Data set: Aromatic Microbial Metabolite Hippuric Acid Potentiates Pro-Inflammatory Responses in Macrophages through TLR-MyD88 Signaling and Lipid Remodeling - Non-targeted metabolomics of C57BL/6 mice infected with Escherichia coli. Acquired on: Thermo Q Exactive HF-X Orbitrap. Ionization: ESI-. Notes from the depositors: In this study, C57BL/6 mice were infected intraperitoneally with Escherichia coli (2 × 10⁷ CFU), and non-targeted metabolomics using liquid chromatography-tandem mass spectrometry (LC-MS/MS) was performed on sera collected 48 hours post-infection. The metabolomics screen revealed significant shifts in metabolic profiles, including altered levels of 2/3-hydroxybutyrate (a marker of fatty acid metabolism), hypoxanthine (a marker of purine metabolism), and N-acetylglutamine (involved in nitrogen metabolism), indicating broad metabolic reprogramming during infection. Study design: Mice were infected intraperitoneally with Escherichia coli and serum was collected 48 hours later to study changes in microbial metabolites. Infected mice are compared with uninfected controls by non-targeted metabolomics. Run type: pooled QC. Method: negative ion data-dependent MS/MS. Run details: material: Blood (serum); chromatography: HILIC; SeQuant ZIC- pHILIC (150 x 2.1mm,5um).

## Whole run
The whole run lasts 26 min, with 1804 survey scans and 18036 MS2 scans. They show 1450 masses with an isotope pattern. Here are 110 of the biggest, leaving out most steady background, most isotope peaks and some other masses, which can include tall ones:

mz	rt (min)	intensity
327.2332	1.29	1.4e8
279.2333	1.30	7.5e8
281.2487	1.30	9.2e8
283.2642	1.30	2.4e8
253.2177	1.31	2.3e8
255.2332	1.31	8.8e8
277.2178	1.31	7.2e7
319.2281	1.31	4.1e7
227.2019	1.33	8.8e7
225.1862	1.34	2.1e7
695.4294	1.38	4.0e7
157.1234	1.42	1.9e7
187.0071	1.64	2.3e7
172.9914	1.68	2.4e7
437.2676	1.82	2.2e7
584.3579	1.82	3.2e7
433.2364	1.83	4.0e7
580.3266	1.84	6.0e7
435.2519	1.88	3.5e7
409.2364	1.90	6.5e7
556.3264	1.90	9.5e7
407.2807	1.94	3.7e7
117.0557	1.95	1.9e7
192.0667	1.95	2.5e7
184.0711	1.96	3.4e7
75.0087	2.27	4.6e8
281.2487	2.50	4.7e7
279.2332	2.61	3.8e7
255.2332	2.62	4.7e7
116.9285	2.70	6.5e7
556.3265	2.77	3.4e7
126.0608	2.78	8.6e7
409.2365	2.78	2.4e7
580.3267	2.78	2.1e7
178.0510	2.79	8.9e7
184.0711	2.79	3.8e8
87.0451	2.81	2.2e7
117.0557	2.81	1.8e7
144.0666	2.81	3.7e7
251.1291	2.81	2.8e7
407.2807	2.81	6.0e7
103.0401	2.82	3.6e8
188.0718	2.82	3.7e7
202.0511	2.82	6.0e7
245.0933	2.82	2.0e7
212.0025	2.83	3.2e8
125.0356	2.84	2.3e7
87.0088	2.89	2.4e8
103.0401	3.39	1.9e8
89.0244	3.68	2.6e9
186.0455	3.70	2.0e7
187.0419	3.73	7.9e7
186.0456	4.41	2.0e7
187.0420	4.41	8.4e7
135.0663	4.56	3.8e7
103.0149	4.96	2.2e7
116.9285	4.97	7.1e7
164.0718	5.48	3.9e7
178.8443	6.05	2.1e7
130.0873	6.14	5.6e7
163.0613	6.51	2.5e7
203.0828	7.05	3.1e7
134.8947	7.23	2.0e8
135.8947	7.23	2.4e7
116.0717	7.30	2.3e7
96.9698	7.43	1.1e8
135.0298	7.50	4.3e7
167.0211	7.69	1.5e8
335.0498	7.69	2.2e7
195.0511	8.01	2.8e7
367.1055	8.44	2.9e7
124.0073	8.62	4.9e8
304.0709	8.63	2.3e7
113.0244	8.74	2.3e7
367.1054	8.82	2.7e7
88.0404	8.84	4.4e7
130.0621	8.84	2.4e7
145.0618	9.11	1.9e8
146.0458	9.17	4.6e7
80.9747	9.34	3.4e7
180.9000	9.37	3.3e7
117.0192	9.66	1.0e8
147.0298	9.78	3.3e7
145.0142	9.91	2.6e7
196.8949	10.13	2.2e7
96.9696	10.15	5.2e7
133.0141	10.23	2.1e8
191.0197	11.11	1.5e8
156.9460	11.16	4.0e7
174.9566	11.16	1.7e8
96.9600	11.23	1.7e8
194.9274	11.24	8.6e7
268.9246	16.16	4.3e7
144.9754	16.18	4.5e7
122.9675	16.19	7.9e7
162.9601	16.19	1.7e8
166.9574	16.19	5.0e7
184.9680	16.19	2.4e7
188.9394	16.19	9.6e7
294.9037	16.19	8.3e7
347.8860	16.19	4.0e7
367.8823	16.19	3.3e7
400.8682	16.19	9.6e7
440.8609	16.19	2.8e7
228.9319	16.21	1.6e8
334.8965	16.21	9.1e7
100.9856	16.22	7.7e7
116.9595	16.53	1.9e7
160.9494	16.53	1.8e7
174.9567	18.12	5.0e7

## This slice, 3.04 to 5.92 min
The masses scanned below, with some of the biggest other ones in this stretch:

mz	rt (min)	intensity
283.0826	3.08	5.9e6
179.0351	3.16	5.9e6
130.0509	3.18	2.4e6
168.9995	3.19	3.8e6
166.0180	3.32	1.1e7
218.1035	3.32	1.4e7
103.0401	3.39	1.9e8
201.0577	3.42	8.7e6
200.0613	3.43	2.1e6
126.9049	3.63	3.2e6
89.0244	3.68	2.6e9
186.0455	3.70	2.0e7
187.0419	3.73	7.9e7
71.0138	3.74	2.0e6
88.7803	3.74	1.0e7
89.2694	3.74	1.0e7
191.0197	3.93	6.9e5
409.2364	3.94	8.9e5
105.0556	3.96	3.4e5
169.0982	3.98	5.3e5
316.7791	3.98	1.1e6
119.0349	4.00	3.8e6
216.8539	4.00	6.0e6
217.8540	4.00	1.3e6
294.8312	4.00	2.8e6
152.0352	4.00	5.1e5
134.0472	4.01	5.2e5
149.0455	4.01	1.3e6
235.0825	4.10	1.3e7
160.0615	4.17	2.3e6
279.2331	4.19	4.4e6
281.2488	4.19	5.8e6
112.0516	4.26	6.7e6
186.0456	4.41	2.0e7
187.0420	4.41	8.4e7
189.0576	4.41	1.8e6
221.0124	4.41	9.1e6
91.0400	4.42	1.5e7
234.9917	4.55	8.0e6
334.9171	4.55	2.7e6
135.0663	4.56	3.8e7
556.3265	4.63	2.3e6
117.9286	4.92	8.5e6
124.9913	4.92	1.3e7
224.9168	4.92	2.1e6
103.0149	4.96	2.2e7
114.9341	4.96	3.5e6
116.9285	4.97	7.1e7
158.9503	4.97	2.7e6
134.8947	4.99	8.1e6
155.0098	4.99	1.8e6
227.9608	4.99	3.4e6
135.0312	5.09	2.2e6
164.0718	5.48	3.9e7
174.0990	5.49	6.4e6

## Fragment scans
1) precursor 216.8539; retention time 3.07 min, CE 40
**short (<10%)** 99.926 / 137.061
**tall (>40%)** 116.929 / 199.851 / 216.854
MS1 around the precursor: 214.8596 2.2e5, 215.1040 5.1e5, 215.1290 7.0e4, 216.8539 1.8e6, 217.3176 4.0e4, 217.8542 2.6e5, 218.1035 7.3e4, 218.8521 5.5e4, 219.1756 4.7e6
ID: Reads as inorganic or metal-containing ion. (p = 0.80)

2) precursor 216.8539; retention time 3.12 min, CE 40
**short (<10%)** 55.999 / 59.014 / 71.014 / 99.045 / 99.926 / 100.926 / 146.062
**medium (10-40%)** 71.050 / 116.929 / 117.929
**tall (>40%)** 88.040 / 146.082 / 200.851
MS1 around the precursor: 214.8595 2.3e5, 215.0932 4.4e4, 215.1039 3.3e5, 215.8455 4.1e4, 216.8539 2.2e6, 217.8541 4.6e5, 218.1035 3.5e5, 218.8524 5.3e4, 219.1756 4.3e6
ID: Reads as inorganic or metal-containing ion. (p = 0.80)

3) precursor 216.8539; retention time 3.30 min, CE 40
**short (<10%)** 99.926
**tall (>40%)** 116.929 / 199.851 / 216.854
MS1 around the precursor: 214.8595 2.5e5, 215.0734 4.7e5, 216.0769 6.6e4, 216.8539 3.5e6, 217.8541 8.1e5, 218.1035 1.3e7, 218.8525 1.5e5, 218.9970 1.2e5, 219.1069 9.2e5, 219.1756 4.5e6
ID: Reads as inorganic or metal-containing ion. (p = 0.80)

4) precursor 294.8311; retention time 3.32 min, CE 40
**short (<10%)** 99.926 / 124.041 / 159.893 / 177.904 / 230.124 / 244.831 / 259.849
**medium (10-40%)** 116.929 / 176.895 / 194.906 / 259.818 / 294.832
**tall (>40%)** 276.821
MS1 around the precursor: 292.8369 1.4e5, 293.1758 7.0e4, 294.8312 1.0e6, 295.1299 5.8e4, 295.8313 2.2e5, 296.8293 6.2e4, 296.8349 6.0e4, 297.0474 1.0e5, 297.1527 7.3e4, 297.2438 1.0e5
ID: Reads as inorganic or metal-containing ion. (p = 0.80)

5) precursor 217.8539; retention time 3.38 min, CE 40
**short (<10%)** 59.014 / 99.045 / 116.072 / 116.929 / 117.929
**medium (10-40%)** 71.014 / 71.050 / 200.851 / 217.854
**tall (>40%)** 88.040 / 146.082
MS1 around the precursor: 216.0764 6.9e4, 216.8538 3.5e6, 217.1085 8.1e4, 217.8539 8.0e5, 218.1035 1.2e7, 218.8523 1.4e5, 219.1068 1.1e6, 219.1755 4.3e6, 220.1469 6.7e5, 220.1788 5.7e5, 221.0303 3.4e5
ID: No confident match or formula. The spectrum may be mixed.

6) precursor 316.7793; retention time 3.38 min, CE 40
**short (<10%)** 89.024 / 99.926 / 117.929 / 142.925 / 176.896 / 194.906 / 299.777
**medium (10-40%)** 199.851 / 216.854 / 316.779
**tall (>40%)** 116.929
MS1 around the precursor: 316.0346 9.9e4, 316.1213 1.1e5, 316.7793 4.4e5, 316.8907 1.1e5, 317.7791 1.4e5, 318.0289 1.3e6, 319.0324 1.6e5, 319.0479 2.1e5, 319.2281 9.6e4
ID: Reads as inorganic or metal-containing ion. (p = 0.80)

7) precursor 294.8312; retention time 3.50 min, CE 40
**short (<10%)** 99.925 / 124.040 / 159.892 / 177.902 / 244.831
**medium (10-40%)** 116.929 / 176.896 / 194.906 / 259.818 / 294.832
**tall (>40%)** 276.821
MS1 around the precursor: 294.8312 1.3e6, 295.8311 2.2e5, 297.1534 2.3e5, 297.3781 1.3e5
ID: Reads as inorganic or metal-containing ion. (p = 0.80)

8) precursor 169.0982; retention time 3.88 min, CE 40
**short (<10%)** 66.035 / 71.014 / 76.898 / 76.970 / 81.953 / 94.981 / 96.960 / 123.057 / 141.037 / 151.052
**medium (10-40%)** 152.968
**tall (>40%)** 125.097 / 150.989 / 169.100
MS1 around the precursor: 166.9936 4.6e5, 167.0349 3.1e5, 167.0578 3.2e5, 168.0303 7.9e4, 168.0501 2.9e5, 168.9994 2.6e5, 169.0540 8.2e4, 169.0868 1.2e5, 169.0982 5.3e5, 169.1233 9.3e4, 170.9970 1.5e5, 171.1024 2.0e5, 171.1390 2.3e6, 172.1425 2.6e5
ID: Best ion formula, uncertain: C8H13N2O2-. This spectrum alone may not be enough to confirm it. The spectrum may be mixed.

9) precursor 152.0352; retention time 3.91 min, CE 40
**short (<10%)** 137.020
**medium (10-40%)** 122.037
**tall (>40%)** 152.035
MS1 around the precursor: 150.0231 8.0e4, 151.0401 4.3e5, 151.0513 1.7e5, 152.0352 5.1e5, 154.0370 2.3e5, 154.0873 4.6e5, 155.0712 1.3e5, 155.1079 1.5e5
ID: C7H6NO3-; most likely C7H7NO3 as [M-H]-. No structure assigned.

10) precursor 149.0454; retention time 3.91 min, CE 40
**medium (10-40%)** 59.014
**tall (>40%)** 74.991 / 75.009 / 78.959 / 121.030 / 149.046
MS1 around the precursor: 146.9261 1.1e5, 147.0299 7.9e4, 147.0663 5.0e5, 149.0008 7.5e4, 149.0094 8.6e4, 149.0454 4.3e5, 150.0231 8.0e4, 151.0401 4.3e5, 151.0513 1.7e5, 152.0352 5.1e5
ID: Composition C5H9O5-; not identified further.

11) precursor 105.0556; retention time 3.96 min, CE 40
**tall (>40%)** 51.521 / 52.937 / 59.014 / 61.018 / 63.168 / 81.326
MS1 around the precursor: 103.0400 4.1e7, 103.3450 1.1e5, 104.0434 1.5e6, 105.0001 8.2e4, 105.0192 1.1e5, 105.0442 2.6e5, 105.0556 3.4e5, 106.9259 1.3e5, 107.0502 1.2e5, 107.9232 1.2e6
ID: Best ion formula, uncertain: C4H9O3-. Much of the strong signal is not assigned to this ion. The spectrum may be mixed.

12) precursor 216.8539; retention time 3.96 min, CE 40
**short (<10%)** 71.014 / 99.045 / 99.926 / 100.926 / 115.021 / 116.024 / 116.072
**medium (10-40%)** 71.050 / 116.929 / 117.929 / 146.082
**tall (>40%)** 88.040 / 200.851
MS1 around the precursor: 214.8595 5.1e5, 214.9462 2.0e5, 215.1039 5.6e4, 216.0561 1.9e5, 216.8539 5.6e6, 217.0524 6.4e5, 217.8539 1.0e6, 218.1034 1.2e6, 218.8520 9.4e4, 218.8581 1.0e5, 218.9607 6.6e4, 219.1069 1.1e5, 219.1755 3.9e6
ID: Reads as inorganic or metal-containing ion. (p = 0.80)

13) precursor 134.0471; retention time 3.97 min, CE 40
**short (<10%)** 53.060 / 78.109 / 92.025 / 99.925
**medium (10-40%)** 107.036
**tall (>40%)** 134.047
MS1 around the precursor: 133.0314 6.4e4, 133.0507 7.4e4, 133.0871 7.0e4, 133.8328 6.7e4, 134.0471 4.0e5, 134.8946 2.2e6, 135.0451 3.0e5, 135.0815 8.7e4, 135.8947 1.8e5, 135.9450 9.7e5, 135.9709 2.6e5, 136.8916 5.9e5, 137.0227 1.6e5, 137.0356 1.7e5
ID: Composition C5H4N5-; not identified further. (p = 0.98).
Peak assignments:
  92.025 C4H2N3- loss of CH2N2
  107.036 C4H3N4- loss of HCN
  134.047 precursor

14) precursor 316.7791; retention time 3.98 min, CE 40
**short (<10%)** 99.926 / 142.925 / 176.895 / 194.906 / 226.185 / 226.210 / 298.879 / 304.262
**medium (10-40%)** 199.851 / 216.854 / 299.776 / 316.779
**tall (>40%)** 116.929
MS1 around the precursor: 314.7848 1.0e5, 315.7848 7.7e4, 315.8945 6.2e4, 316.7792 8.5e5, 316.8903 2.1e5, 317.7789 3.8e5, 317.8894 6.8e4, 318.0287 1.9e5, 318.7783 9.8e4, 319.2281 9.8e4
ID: Reads as inorganic or metal-containing ion. (p = 0.80)

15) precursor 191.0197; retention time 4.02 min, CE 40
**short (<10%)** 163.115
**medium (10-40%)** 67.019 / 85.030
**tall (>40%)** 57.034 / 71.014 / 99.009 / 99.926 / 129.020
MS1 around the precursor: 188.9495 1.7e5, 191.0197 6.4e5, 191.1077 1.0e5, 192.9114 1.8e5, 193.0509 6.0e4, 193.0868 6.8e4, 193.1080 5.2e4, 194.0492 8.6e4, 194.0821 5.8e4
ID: C6H7O7-; most likely C6H8O7 as [M-H]-. No structure assigned. (p = 1.00).
Peak assignments:
  57.034 C3H5O-
  67.019 C4H3O-
  71.014 C3H3O2-
  85.030 C4H5O2-
  99.009 C4H3O3- loss of C2H4O4
  129.020 C5H5O4- loss of CH2O3

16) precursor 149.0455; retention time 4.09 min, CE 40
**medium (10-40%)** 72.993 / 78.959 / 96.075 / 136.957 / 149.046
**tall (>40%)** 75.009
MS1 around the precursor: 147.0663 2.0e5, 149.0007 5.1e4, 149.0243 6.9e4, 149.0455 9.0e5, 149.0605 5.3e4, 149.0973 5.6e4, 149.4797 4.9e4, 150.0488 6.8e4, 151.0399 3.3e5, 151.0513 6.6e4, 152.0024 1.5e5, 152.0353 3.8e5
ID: Composition C5H9O5-; not identified further. (p = 0.99).
Peak assignments:
  72.993 C2HO3- loss of C3H8O2
  75.009 C2H3O3- loss of C3H6O2
  149.046 precursor

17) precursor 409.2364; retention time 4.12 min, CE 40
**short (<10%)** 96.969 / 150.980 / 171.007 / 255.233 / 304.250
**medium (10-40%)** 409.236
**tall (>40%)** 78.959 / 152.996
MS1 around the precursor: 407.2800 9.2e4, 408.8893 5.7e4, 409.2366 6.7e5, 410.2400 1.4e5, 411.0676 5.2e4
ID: Composition C19H38O7P-; not identified further. (p = 1.00). Likely class: Glycerophospholipids.
Peak assignments:
  78.959 O3P-
  152.996 C3H6O5P-
  409.236 precursor

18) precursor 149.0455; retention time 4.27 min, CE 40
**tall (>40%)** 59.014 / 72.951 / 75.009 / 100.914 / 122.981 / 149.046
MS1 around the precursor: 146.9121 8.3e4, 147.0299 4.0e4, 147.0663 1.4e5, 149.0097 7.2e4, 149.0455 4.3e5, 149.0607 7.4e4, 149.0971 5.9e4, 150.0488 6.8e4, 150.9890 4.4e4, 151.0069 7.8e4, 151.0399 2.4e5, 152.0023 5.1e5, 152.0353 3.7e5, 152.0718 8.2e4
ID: Composition C5H9O5-; not identified further. (p = 0.99).
Peak assignments:
  59.014 C2H3O2- loss of C3H6O3
  75.009 C2H3O3- loss of C3H6O2
  149.046 precursor

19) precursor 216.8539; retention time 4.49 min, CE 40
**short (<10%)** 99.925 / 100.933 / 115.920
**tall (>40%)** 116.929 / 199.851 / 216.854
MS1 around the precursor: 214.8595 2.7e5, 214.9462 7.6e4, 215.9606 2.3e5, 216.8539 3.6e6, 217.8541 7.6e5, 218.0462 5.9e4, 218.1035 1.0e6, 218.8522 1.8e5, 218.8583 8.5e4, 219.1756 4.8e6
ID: Reads as inorganic or metal-containing ion. (p = 0.80)

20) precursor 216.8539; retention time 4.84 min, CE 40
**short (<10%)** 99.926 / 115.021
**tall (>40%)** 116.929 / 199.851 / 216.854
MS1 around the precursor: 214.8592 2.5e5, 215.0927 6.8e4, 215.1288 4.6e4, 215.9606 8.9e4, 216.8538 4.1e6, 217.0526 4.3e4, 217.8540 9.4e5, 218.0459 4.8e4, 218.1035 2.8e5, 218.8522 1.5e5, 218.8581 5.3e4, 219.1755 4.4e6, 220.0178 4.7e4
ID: Reads as inorganic or metal-containing ion. (p = 0.80)

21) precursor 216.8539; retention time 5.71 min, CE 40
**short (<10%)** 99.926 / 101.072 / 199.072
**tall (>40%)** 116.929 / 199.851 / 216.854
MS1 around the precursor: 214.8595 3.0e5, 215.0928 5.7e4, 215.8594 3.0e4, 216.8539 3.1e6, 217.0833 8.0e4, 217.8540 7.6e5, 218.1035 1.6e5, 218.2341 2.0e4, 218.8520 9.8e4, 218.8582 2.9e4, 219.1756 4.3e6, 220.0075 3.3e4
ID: Reads as inorganic or metal-containing ion. (p = 0.80)

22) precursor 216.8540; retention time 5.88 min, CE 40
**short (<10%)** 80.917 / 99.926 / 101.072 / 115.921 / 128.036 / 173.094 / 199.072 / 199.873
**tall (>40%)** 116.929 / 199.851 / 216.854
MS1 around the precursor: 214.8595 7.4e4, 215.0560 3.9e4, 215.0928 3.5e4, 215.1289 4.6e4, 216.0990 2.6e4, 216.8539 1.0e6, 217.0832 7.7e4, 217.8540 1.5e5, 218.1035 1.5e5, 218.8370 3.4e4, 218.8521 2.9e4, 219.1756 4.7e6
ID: Reads as inorganic or metal-containing ion. (p = 0.80)

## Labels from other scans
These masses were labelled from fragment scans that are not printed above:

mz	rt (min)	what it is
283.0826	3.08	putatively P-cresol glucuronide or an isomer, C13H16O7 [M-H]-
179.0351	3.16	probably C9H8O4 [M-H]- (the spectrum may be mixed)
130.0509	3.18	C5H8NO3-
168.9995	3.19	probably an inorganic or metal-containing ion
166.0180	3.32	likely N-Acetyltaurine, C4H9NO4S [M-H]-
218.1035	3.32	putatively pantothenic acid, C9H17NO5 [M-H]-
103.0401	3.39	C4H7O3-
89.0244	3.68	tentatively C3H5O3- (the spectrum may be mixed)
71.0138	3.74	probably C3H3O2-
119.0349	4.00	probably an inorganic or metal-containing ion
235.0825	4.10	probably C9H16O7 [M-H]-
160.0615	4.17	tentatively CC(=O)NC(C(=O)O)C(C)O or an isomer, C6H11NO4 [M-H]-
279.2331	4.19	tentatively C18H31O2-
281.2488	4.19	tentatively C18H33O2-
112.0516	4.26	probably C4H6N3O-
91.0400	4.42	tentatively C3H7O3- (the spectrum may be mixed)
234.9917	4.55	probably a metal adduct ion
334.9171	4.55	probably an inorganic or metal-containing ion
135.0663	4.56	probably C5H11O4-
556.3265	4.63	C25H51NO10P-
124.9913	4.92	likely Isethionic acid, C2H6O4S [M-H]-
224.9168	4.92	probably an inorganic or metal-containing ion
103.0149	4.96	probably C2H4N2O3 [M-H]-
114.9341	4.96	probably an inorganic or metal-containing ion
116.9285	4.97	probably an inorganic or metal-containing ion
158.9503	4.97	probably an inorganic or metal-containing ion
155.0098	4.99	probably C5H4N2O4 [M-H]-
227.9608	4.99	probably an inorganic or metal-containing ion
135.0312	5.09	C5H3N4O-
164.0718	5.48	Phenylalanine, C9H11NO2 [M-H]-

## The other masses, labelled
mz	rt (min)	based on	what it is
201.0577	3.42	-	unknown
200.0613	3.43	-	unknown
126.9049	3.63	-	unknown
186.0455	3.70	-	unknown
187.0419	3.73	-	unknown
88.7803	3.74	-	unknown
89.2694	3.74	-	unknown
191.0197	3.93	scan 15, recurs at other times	probably C6H8O7 [M-H]- (perhaps background, or a peak's tail)
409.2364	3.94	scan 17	C19H38O7P-
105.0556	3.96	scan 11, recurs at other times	tentatively C4H9O3- (the spectrum may be mixed) (perhaps background, or a peak's tail)
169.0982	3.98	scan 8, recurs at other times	tentatively C8H13N2O2- (the spectrum may be mixed) (perhaps background, or a peak's tail)
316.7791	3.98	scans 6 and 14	probably an inorganic or metal-containing ion
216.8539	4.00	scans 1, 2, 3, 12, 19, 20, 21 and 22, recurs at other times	probably an inorganic or metal-containing ion (perhaps background, or a peak's tail)
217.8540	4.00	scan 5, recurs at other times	unknown (perhaps background, or a peak's tail)
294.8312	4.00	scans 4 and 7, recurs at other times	probably an inorganic or metal-containing ion (perhaps background, or a peak's tail)
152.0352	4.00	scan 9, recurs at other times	probably C7H7NO3 [M-H]- (perhaps background, or a peak's tail)
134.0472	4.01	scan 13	C5H4N5-
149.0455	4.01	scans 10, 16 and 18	probably C5H9O5-
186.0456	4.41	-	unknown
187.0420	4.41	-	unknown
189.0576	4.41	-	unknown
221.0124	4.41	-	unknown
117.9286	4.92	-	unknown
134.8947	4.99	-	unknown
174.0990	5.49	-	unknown